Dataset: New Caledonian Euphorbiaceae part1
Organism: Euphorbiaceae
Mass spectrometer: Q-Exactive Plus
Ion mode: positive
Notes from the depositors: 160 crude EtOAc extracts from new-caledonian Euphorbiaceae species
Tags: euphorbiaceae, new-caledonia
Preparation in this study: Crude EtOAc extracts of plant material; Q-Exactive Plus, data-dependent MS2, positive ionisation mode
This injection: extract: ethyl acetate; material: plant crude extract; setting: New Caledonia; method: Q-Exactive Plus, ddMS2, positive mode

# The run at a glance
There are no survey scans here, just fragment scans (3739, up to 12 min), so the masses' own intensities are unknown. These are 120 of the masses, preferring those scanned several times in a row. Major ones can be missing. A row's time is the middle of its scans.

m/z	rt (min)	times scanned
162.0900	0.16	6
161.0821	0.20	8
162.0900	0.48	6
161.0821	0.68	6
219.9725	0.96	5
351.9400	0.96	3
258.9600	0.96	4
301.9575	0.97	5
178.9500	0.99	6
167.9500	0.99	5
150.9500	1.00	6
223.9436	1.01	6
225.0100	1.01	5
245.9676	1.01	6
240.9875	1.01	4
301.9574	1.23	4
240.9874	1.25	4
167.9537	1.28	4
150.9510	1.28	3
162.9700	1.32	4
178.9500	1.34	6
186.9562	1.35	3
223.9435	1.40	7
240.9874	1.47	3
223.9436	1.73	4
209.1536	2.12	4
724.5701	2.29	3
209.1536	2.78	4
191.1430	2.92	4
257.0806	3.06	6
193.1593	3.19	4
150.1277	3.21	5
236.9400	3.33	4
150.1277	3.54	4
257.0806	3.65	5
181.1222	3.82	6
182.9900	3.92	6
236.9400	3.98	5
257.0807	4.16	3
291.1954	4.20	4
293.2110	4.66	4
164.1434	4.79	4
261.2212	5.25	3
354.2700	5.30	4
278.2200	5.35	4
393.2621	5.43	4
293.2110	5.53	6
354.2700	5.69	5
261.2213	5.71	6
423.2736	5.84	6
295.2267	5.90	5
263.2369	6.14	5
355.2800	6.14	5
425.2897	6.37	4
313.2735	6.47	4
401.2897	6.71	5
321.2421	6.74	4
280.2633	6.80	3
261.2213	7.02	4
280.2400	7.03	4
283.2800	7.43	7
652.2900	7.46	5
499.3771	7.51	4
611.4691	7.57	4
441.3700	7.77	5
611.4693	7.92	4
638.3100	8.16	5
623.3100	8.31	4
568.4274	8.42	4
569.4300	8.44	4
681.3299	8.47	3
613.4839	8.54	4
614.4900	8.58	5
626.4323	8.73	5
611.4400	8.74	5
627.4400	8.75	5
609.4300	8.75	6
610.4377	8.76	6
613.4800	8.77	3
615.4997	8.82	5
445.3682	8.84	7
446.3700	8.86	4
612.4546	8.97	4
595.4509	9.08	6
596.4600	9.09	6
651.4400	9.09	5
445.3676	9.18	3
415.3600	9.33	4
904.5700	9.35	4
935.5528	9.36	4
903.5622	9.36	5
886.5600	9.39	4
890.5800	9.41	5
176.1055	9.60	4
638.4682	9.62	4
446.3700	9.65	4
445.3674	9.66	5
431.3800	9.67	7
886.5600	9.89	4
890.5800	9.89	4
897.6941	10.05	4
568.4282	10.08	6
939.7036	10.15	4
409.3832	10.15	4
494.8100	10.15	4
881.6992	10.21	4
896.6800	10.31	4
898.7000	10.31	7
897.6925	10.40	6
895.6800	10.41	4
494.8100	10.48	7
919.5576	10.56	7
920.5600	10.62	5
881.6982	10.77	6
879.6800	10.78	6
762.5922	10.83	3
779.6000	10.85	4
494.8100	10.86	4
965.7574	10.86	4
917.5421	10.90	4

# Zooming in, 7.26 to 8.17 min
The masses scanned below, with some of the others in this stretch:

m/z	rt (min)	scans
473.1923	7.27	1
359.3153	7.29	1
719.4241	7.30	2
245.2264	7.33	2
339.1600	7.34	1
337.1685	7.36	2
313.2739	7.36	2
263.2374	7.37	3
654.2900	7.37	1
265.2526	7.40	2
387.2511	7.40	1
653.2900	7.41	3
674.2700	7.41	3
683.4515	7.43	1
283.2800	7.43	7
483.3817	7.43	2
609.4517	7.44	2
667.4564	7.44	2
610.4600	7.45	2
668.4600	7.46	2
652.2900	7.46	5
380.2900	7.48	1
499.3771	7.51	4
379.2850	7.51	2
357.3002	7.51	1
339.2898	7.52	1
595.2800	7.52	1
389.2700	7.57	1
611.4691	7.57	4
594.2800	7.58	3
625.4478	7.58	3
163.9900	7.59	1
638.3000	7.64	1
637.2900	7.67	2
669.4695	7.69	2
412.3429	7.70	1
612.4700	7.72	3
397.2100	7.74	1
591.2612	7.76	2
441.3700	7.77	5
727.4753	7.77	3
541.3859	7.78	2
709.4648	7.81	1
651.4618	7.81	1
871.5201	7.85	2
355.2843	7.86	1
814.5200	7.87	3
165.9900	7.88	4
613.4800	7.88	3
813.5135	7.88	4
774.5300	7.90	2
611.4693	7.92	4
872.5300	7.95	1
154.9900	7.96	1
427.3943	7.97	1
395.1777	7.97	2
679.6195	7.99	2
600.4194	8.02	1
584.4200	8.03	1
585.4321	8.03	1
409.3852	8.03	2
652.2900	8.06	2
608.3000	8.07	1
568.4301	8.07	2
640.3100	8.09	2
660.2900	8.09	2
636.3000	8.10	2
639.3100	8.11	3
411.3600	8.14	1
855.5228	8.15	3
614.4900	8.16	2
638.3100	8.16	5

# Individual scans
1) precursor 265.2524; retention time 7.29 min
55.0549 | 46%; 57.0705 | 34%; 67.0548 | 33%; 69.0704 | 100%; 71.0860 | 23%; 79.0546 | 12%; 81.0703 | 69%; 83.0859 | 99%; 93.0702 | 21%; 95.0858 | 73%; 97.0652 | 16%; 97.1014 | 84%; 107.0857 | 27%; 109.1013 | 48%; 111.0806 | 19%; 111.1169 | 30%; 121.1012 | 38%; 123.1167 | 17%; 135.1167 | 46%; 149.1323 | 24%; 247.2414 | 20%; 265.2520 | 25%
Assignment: FA 18:1, C18H34O2, [M+H-H2O]+ (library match).
Peaks:
- 265.2520 C18H33O+ precursor
- 247.2414 C18H31+ loss of H2O
- 149.1323 C11H17+ loss of C7H16O
- 123.1167 C9H15+ loss of C9H18O
- 111.1169 C8H15+ loss of C10H18O
- 111.0806 C7H11O+ loss of C11H22
- 109.1013 C8H13+ loss of C10H20O
- 107.0857 C8H11+ loss of C10H22O
- 97.1014 C7H13+ loss of C11H20O
- 97.0652 C6H9O+ loss of C12H24
- 95.0858 C7H11+ loss of C11H22O
- 93.0702 C7H9+ loss of C11H24O
- 83.0859 C6H11+ loss of C12H22O
- 81.0703 C6H9+ loss of C12H24O
- 79.0546 C6H7+ loss of C12H26O
- 71.0860 C5H11+ loss of C13H22O
- 69.0704 C5H9+ loss of C13H24O
- 67.0548 C5H7+ loss of C13H26O
- 57.0705 C4H9+
- 55.0549 C4H7+

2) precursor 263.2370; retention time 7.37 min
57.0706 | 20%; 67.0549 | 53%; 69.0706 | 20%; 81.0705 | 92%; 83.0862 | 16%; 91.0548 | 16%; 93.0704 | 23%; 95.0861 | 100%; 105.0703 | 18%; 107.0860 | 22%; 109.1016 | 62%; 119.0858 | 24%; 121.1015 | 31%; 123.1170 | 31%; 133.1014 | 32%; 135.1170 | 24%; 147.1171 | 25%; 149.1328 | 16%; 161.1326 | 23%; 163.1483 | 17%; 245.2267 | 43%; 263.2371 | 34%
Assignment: Neutral formula C18H30O ([M+H]+); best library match 2,4,6-Tri-tert-butylphenol, SMILES CC(C)(C)c1cc(C(C)(C)C)c(O)c(C(C)(C)C)c1.
Peaks:
- 263.2371 C18H31O+ precursor
- 245.2267 C18H29+ loss of H2O
- 163.1483 C12H19+ loss of C6H12O
- 161.1326 C12H17+ loss of C6H14O
- 149.1328 C11H17+ loss of C7H14O
- 147.1171 C11H15+ loss of C7H16O
- 123.1170 C9H15+ loss of C9H16O
- 119.0858 C9H11+ loss of C9H20O
- 109.1016 C8H13+ loss of C10H18O
- 107.0860 C8H11+ loss of C10H20O
- 105.0703 C8H9+ loss of C10H22O
- 95.0861 C7H11+ loss of C11H20O
- 93.0704 C7H9+ loss of C11H22O
- 91.0548 C7H7+ loss of C11H24O
- 83.0862 C6H11+ loss of C12H20O
- 81.0705 C6H9+ loss of C12H22O
- 69.0706 C5H9+ loss of C13H22O
- 67.0549 C5H7+ loss of C13H24O
- 57.0706 C4H9+

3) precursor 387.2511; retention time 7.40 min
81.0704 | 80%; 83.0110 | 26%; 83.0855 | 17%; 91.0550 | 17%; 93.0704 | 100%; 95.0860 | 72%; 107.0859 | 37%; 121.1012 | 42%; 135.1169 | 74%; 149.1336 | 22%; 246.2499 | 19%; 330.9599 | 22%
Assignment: Low-mass fragments fit 107.0859 C8H11+, 95.0860 C7H11+, 93.0704 C7H9+, 91.0550 C7H7+, 83.0855 C6H11+, 81.0704 C6H9+.

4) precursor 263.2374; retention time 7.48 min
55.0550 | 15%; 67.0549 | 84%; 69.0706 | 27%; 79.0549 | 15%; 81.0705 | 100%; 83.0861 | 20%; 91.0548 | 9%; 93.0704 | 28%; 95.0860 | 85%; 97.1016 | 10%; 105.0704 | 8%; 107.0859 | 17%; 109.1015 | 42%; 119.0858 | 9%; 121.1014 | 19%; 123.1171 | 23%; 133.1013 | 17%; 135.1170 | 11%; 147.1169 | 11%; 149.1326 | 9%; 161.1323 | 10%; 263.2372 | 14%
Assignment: C18H32O2, seen as [M+H-H2O]+: FA 18:2. The chain is known only by its carbons and double bonds.
Peaks:
- 263.2372 C18H31O+ precursor
- 161.1323 C12H17+ loss of C6H14O
- 149.1326 C11H17+ loss of C7H14O
- 147.1169 C11H15+ loss of C7H16O
- 123.1171 C9H15+ loss of C9H16O
- 119.0858 C9H11+ loss of C9H20O
- 109.1015 C8H13+ loss of C10H18O
- 107.0859 C8H11+ loss of C10H20O
- 105.0704 C8H9+ loss of C10H22O
- 97.1016 C7H13+ loss of C11H18O
- 95.0860 C7H11+ loss of C11H20O
- 93.0704 C7H9+ loss of C11H22O
- 91.0548 C7H7+ loss of C11H24O
- 83.0861 C6H11+ loss of C12H20O
- 81.0705 C6H9+ loss of C12H22O
- 79.0549 C6H7+ loss of C12H24O
- 69.0706 C5H9+ loss of C13H22O
- 67.0549 C5H7+ loss of C13H24O
- 55.0550 C4H7+

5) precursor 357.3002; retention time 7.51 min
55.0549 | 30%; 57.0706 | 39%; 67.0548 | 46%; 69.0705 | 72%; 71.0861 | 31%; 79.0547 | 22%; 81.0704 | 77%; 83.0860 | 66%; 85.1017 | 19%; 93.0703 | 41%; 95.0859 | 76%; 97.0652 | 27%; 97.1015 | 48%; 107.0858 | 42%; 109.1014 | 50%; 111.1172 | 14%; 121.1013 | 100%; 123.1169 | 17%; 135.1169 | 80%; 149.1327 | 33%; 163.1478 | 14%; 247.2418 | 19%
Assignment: Lipid MG 18:1 (C21H40O4, [M+H]+), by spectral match.
Peaks:
- 247.2418 C18H31+
- 163.1478 C12H19+
- 149.1327 C11H17+
- 123.1169 C9H15+
- 111.1172 C8H15+
- 109.1014 C8H13+
- 107.0858 C8H11+
- 97.1015 C7H13+
- 97.0652 C6H9O+
- 95.0859 C7H11+
- 93.0703 C7H9+
- 85.1017 C6H13+
- 83.0860 C6H11+
- 81.0704 C6H9+
- 79.0547 C6H7+
- 71.0861 C5H11+
- 69.0705 C5H9+
- 67.0548 C5H7+
- 57.0706 C4H9+
- 55.0549 C4H7+

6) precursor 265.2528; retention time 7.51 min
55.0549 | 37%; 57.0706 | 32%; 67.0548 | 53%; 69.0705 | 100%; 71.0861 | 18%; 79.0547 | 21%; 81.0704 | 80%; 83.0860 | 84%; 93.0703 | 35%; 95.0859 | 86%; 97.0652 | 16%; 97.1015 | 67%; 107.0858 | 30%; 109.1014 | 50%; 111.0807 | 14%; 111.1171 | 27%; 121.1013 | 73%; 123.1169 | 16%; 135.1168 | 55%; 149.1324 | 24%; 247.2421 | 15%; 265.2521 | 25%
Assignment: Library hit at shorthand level: FA 18:1 | C18H34O2 | [M+H-H2O]+. The chain is known only by its carbons and double bonds.
Peaks:
- 265.2521 C18H33O+ precursor
- 247.2421 C18H31+ loss of H2O
- 149.1324 C11H17+ loss of C7H16O
- 123.1169 C9H15+ loss of C9H18O
- 111.1171 C8H15+ loss of C10H18O
- 111.0807 C7H11O+ loss of C11H22
- 109.1014 C8H13+ loss of C10H20O
- 107.0858 C8H11+ loss of C10H22O
- 97.1015 C7H13+ loss of C11H20O
- 97.0652 C6H9O+ loss of C12H24
- 95.0859 C7H11+ loss of C11H22O
- 93.0703 C7H9+ loss of C11H24O
- 83.0860 C6H11+ loss of C12H22O
- 81.0704 C6H9+ loss of C12H24O
- 79.0547 C6H7+ loss of C12H26O
- 71.0861 C5H11+ loss of C13H22O
- 69.0705 C5H9+ loss of C13H24O
- 67.0548 C5H7+ loss of C13H26O
- 57.0706 C4H9+
- 55.0549 C4H7+

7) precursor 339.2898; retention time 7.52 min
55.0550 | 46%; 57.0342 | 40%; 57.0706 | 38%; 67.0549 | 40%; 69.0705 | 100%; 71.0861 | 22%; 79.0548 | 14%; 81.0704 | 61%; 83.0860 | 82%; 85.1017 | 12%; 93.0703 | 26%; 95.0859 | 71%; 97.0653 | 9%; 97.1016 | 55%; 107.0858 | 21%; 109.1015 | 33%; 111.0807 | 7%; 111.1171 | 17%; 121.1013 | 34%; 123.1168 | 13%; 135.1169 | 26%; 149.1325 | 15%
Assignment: Appears at about the same time as scan 5, and the two masses fit one molecule, C21H40O4, as [M+H]+ there and [M+H-H2O]+ here. MG 18:1, C21H40O4, [M+H-H2O]+ (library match). Double-bond position and branching are not determined.
Peaks:
- 149.1325 C11H17+ loss of C10H22O3
- 123.1168 C9H15+
- 111.1171 C8H15+
- 111.0807 C7H11O+
- 109.1015 C8H13+
- 107.0858 C8H11+
- 97.1016 C7H13+
- 97.0653 C6H9O+
- 95.0859 C7H11+
- 93.0703 C7H9+
- 85.1017 C6H13+
- 83.0860 C6H11+
- 81.0704 C6H9+
- 79.0548 C6H7+
- 71.0861 C5H11+
- 69.0705 C5H9+
- 67.0549 C5H7+
- 57.0706 C4H9+
- 57.0342 C3H5O+
- 55.0550 C4H7+

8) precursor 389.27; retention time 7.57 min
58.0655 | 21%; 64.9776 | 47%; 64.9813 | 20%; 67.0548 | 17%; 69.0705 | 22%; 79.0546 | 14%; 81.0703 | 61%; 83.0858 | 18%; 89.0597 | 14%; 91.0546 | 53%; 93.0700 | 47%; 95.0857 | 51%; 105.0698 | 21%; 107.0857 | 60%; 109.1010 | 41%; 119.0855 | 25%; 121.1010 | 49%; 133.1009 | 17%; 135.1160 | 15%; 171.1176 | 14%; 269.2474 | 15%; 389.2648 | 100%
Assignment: Low-mass fragments fit 171.1176 C13H15+, 119.0855 C9H11+, 109.1010 C8H13+, 107.0857 C8H11+, 105.0698 C8H9+, 95.0857 C7H11+, 93.0700 C7H9+, 91.0546 C7H7+, 89.0597 C4H9O2+, 83.0858 C6H11+, 81.0703 C6H9+, 79.0546 C6H7+, 69.0705 C5H9+, 67.0548 C5H7+, 58.0655 C3H8N+.

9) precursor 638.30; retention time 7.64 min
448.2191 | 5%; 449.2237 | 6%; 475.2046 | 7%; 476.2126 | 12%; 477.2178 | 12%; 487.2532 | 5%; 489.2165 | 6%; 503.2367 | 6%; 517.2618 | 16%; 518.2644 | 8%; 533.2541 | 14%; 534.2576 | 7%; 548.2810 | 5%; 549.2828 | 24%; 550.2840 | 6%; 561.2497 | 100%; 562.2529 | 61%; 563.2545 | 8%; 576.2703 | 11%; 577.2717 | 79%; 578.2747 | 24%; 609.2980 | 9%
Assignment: Not annotated.

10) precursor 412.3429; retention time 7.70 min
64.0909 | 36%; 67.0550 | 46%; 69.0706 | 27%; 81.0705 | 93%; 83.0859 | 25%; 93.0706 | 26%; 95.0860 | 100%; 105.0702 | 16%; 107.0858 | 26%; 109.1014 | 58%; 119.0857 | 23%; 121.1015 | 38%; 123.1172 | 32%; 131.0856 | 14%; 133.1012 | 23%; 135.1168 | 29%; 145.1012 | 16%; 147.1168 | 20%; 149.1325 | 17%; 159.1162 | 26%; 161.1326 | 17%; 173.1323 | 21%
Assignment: Low-mass fragments fit 173.1323 C13H17+, 161.1326 C12H17+, 149.1325 C11H17+, 147.1168 C11H15+, 145.1012 C11H13+, 131.0856 C10H11+, 123.1172 C9H15+, 119.0857 C9H11+, 109.1014 C8H13+, 107.0858 C8H11+, 105.0702 C8H9+, 95.0860 C7H11+, 93.0706 C7H9+, 83.0859 C6H11+, 81.0705 C6H9+, 69.0706 C5H9+, 67.0550 C5H7+.

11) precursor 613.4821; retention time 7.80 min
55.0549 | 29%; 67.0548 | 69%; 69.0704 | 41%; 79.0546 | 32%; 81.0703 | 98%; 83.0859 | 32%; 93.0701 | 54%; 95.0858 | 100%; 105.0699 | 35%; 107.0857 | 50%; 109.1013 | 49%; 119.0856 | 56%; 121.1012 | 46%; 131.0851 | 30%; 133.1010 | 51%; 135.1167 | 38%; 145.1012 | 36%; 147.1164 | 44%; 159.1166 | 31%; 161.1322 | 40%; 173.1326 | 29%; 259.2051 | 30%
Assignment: Lipid DG 36:6 (C39H64O5, [M+H]+), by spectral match. Only the total of carbons and double bonds is known.
Peaks:
- 259.2051 C18H27O+
- 173.1326 C13H17+
- 161.1322 C12H17+
- 159.1166 C12H15+
- 147.1164 C11H15+
- 145.1012 C11H13+
- 131.0851 C10H11+
- 119.0856 C9H11+
- 109.1013 C8H13+
- 107.0857 C8H11+
- 105.0699 C8H9+
- 95.0858 C7H11+
- 93.0701 C7H9+
- 83.0859 C6H11+
- 81.0703 C6H9+
- 79.0546 C6H7+
- 69.0704 C5H9+
- 67.0548 C5H7+
- 55.0549 C4H7+

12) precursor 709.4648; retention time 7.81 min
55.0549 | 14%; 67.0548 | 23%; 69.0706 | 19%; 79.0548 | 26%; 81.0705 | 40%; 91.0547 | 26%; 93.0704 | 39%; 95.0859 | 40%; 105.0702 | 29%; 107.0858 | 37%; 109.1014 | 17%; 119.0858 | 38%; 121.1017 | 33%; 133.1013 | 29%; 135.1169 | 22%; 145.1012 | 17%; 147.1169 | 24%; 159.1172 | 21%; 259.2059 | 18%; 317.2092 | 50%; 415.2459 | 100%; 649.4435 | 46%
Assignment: Low-mass fragments fit 159.1172 C12H15+, 147.1169 C11H15+, 145.1012 C11H13+, 119.0858 C9H11+, 109.1014 C8H13+, 107.0858 C8H11+, 105.0702 C8H9+, 95.0859 C7H11+, 93.0704 C7H9+, 91.0547 C7H7+, 81.0705 C6H9+, 79.0548 C6H7+, 69.0706 C5H9+, 67.0548 C5H7+, 55.0549 C4H7+.

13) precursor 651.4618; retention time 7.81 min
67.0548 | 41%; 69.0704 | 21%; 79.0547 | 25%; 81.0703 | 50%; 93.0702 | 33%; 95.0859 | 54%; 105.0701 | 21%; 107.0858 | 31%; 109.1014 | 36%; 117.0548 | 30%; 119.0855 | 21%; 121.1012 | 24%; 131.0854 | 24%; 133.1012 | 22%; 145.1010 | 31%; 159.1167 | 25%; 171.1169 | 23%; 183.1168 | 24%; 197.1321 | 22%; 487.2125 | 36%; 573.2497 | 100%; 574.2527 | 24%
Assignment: Low-mass fragments fit 171.1169 C13H15+, 159.1167 C12H15+, 145.1010 C11H13+, 131.0854 C10H11+, 119.0855 C9H11+, 117.0548 C5H9O3+, 109.1014 C8H13+, 107.0858 C8H11+, 105.0701 C8H9+, 95.0859 C7H11+, 93.0702 C7H9+, 81.0703 C6H9+, 79.0547 C6H7+, 69.0704 C5H9+, 67.0548 C5H7+.

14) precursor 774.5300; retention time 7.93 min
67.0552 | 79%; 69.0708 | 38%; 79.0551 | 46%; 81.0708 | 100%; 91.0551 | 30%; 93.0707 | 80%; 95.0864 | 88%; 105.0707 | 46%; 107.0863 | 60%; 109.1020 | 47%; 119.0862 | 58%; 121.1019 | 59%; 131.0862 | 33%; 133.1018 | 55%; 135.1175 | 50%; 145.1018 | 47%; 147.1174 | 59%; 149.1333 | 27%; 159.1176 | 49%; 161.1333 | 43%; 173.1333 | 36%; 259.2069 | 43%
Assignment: Low-mass fragments fit 173.1333 C13H17+, 161.1333 C12H17+, 159.1176 C12H15+, 149.1333 C11H17+, 147.1174 C11H15+, 145.1018 C11H13+, 131.0862 C10H11+, 119.0862 C9H11+, 107.0863 C8H11+.

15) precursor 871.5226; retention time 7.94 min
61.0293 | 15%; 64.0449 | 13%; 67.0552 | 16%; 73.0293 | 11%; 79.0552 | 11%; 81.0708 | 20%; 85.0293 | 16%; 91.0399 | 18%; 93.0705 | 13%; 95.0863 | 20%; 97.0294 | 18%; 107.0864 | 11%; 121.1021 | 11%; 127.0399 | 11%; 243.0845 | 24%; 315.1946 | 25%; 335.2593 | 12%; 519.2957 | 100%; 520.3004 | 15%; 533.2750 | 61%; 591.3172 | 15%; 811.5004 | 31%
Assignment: Low-mass fragments fit 93.0705 C7H9+.

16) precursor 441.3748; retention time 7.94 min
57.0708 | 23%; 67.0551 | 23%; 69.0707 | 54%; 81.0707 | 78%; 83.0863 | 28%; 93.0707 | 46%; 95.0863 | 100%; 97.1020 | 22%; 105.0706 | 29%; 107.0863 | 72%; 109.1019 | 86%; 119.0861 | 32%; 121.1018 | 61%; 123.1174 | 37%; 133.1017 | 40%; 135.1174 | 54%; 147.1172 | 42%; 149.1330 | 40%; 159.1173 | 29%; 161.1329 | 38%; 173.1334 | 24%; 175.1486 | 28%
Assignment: Neutral formula C30H52O4 ([M+H-2H2O]+); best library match Protopanaxatriol, SMILES CC(C)=CCCC(C)(O)C1CCC2(C)C1C(O)CC1C3(C)CCC(O)C(C)(C)C3C(O)CC12C.
Peaks:
- 175.1486 C13H19+
- 173.1334 C13H17+
- 161.1329 C12H17+
- 159.1173 C12H15+
- 149.1330 C11H17+
- 147.1172 C11H15+
- 123.1174 C9H15+
- 119.0861 C9H11+
- 109.1019 C8H13+
- 107.0863 C8H11+
- 105.0706 C8H9+
- 95.0863 C7H11+
- 93.0707 C7H9+
- 83.0863 C6H11+
- 81.0707 C6H9+
- 69.0707 C5H9+
- 67.0551 C5H7+
- 57.0708 C4H9+

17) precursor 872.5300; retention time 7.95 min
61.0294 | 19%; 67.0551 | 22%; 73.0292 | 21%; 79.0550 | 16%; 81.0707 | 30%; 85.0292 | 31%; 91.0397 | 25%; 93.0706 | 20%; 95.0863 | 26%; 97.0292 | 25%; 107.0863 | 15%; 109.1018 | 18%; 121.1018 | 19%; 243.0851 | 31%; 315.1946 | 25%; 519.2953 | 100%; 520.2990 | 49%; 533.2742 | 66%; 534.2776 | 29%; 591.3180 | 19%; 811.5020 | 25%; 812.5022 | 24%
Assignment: Low-mass fragments fit 109.1018 C8H13+, 107.0863 C8H11+, 97.0292 C5H5O2+, 95.0863 C7H11+, 93.0706 C7H9+, 91.0397 C3H7O3+, 85.0292 C4H5O2+.

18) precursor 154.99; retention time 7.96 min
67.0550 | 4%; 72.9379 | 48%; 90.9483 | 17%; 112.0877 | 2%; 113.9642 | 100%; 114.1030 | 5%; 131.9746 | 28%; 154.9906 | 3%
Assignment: Likely inorganic or metal-containing ion. Estimated probability 0.80.

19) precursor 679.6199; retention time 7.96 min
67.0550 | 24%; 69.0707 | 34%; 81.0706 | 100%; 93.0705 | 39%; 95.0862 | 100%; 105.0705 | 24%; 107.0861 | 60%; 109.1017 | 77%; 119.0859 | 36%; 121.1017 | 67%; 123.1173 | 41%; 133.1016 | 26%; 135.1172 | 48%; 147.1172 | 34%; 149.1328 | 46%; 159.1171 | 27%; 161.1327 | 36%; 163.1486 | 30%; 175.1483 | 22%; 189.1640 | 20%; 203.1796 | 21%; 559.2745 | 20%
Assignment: Low-mass fragments fit 163.1486 C12H19+, 161.1327 C12H17+, 159.1171 C12H15+, 149.1328 C11H17+, 147.1172 C11H15+, 123.1173 C9H15+, 119.0859 C9H11+, 109.1017 C8H13+, 107.0861 C8H11+, 105.0705 C8H9+, 95.0862 C7H11+, 93.0705 C7H9+, 81.0706 C6H9+.

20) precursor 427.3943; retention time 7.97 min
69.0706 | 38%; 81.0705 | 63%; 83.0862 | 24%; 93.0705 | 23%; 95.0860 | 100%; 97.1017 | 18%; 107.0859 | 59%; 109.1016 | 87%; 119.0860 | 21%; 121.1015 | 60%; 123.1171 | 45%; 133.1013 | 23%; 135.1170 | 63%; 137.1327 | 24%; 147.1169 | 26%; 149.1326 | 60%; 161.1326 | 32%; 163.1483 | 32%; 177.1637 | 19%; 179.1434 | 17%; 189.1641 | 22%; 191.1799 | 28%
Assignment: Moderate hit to lanosterol, C1(C(C)CCC=C(C)C)CCC2(C)C3=C(CCC12C)C1(C)CCC(O)C(C)(C)C1CC3; C30H50O as [M+H]+. The formula is firmer than the structure.
Peaks:
- 191.1799 C14H23+
- 161.1326 C12H17+
- 149.1326 C11H17+
- 147.1169 C11H15+
- 137.1327 C10H17+
- 123.1171 C9H15+
- 109.1016 C8H13+
- 107.0859 C8H11+
- 95.0860 C7H11+
- 93.0705 C7H9+
- 81.0705 C6H9+
- 69.0706 C5H9+

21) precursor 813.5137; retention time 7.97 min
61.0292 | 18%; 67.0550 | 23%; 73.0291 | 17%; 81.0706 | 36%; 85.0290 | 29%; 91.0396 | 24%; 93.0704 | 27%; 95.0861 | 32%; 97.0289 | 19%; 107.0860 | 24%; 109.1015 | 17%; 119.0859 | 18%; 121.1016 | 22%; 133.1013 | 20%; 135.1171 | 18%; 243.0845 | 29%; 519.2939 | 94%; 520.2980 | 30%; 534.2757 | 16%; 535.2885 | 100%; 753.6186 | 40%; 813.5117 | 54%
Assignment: Low-mass fragments fit 119.0859 C9H11+, 109.1015 C8H13+, 107.0860 C8H11+, 97.0289 C5H5O2+, 95.0861 C7H11+, 93.0704 C7H9+, 91.0396 C3H7O3+, 85.0290 C4H5O2+, 81.0706 C6H9+, 73.0291 C3H5O2+.

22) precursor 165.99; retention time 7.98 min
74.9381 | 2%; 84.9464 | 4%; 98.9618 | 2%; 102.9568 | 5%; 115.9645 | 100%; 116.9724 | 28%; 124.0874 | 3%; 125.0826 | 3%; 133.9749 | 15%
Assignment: Likely inorganic or metal-containing ion. Estimated probability 0.80.

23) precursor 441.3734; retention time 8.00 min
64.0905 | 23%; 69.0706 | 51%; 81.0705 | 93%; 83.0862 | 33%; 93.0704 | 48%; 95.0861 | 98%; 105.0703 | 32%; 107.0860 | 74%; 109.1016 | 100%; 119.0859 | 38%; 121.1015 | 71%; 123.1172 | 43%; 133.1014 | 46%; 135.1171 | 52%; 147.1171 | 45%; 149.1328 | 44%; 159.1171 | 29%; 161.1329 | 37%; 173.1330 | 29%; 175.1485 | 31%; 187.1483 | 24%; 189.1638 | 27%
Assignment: Level 2: Protopanaxatriol | C30H52O4 | [M+H-2H2O]+ | CC(C)=CCCC(C)(O)C1CCC2(C)C1C(O)CC1C3(C)CCC(O)C(C)(C)C3C(O)CC12C.
Peaks:
- 189.1638 C14H21+
- 187.1483 C14H19+
- 175.1485 C13H19+
- 173.1330 C13H17+
- 161.1329 C12H17+
- 159.1171 C12H15+
- 149.1328 C11H17+
- 147.1171 C11H15+
- 123.1172 C9H15+
- 119.0859 C9H11+
- 109.1016 C8H13+
- 107.0860 C8H11+
- 105.0703 C8H9+
- 95.0861 C7H11+
- 93.0704 C7H9+
- 83.0862 C6H11+
- 81.0705 C6H9+
- 69.0706 C5H9+

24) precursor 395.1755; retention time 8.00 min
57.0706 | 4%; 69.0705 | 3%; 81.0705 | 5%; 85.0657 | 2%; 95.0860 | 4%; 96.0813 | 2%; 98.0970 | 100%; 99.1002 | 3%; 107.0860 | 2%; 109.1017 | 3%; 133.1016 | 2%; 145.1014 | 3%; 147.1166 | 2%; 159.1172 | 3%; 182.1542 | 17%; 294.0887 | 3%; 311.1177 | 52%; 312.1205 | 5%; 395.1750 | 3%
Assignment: Low-mass fragments fit 98.0970 C6H12N+.

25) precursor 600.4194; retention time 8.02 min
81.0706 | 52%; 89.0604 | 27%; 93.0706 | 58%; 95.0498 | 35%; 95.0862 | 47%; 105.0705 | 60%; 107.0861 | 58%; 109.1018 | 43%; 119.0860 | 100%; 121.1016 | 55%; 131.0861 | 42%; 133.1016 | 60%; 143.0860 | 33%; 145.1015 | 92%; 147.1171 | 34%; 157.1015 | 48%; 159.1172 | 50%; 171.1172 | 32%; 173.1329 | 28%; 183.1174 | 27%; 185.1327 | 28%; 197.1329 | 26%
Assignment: Low-mass fragments fit 173.1329 C13H17+, 171.1172 C13H15+, 159.1172 C12H15+, 157.1015 C12H13+, 147.1171 C11H15+, 145.1015 C11H13+, 143.0860 C11H11+, 131.0861 C10H11+, 119.0860 C9H11+, 109.1018 C8H13+, 107.0861 C8H11+, 105.0705 C8H9+, 95.0862 C7H11+, 95.0498 C6H7O+, 93.0706 C7H9+, 89.0604 C4H9O2+, 81.0706 C6H9+.

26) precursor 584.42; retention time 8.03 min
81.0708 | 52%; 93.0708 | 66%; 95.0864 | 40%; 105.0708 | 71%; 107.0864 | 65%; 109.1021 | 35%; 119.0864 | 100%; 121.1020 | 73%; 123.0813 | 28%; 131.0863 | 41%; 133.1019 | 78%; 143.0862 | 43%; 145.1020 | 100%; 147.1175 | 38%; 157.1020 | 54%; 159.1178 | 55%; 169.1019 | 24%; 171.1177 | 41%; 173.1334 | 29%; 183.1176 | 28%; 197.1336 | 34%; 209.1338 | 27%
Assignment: Low-mass fragments fit 173.1334 C13H17+, 171.1177 C13H15+, 169.1019 C13H13+, 157.1020 C12H13+, 147.1175 C11H15+, 145.1020 C11H13+, 143.0862 C11H11+, 131.0863 C10H11+.

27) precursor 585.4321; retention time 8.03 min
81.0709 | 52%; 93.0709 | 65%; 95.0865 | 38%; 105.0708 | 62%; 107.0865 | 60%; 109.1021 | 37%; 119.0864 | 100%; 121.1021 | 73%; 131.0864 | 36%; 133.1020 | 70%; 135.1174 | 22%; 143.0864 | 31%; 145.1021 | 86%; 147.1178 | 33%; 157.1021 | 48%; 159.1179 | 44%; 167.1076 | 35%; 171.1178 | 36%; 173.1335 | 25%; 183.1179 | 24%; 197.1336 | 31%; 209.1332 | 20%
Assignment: Low-mass fragments fit 171.1178 C13H15+, 167.1076 C10H15O2+, 157.1021 C12H13+, 131.0864 C10H11+.

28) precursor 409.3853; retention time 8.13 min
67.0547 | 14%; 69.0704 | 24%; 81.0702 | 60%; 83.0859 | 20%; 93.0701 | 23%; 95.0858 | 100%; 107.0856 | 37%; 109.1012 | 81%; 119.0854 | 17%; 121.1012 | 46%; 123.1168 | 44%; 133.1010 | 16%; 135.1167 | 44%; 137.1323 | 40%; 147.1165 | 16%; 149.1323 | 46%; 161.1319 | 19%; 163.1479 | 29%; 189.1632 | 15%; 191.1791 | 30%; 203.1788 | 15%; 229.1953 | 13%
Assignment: Appears at about the same time as scan 20, and the two masses fit one molecule, C30H50O, as [M+H]+ there and [M+H-H2O]+ here. Going by this scan only: Low-mass fragments fit 163.1479 C12H19+, 149.1323 C11H17+, 147.1165 C11H15+, 137.1323 C10H17+, 123.1168 C9H15+, 119.0854 C9H11+, 109.1012 C8H13+, 107.0856 C8H11+, 95.0858 C7H11+, 93.0701 C7H9+, 83.0859 C6H11+, 81.0702 C6H9+, 69.0704 C5H9+, 67.0547 C5H7+.

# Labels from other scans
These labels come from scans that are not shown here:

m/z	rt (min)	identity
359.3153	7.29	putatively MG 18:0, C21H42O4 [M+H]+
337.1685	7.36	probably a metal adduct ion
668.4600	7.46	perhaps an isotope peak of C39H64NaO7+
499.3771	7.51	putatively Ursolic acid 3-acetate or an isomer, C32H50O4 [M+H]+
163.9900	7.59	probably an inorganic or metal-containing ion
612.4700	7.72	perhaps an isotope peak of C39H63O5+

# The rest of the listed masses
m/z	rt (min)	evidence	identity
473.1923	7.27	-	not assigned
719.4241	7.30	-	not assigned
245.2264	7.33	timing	probably [M+H-H2O]+ of the molecule that gives 263.2374 (putatively 2,4,6-Tri-tert-butylphenol), usually a lab contaminant
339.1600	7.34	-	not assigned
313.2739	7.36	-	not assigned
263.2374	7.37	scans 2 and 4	putatively 2,4,6-Tri-tert-butylphenol, C18H30O [M+H]+, usually a lab contaminant
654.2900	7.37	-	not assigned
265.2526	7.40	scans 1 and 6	putatively FA 18:1, C18H34O2 [M+H-H2O]+
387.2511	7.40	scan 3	not assigned
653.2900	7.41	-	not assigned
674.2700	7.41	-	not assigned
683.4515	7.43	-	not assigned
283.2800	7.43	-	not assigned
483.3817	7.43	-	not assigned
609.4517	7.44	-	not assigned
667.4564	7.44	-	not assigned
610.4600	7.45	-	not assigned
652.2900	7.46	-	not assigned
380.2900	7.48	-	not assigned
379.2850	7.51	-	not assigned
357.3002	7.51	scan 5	putatively MG 18:1, C21H40O4 [M+H]+
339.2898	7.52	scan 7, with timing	probably [M+H-H2O]+ of the molecule that gives 357.3002 (putatively MG 18:1)
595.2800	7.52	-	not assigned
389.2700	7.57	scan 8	not assigned
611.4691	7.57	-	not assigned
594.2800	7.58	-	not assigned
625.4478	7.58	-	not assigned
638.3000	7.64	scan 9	not assigned
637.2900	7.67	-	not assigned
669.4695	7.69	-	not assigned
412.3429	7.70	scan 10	not assigned
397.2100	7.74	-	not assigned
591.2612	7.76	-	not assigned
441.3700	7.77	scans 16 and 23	putatively Protopanaxatriol, C30H52O4 [M+H-2H2O]+
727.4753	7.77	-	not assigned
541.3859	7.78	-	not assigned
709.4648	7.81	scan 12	not assigned
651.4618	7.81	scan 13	not assigned
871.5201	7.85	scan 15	not assigned
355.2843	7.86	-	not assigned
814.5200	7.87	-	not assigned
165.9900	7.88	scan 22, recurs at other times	probably an inorganic or metal-containing ion (perhaps background, or a peak's tail)
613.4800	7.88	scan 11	putatively DG 36:6, C39H64O5 [M+H]+
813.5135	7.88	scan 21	not assigned
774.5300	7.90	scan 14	not assigned
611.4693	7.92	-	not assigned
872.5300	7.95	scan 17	not assigned
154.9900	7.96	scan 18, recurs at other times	probably an inorganic or metal-containing ion (perhaps background, or a peak's tail)
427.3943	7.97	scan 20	tentatively lanosterol or an isomer, C30H50O [M+H]+
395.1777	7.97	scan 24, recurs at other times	not assigned (perhaps background, or a peak's tail)
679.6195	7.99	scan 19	not assigned
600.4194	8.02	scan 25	not assigned
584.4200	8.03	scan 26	not assigned
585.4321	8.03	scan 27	not assigned
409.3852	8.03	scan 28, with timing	probably [M+H-H2O]+ of the molecule that gives 427.3943 (tentatively lanosterol or an isomer)
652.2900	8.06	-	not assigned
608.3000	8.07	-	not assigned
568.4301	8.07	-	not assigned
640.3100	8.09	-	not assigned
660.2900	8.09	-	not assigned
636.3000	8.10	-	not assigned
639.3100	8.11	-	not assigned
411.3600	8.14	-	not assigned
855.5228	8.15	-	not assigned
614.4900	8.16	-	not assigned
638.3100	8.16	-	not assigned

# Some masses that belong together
- At 7.37 min, 2 masses probably come from one molecule, putatively 2,4,6-Tri-tert-butylphenol (C18H30O), usually a lab contaminant: 263.2374 [M+H]+ and 245.2264 [M+H-H2O]+.
- At 7.51 min, 2 masses probably come from one molecule, putatively MG 18:1 (C21H40O4): 357.3002 [M+H]+ and 339.2898 [M+H-H2O]+.
- At 7.97 min, 2 masses probably come from one molecule, tentatively lanosterol or an isomer (C30H50O): 427.3943 [M+H]+ and 409.3852 [M+H-H2O]+.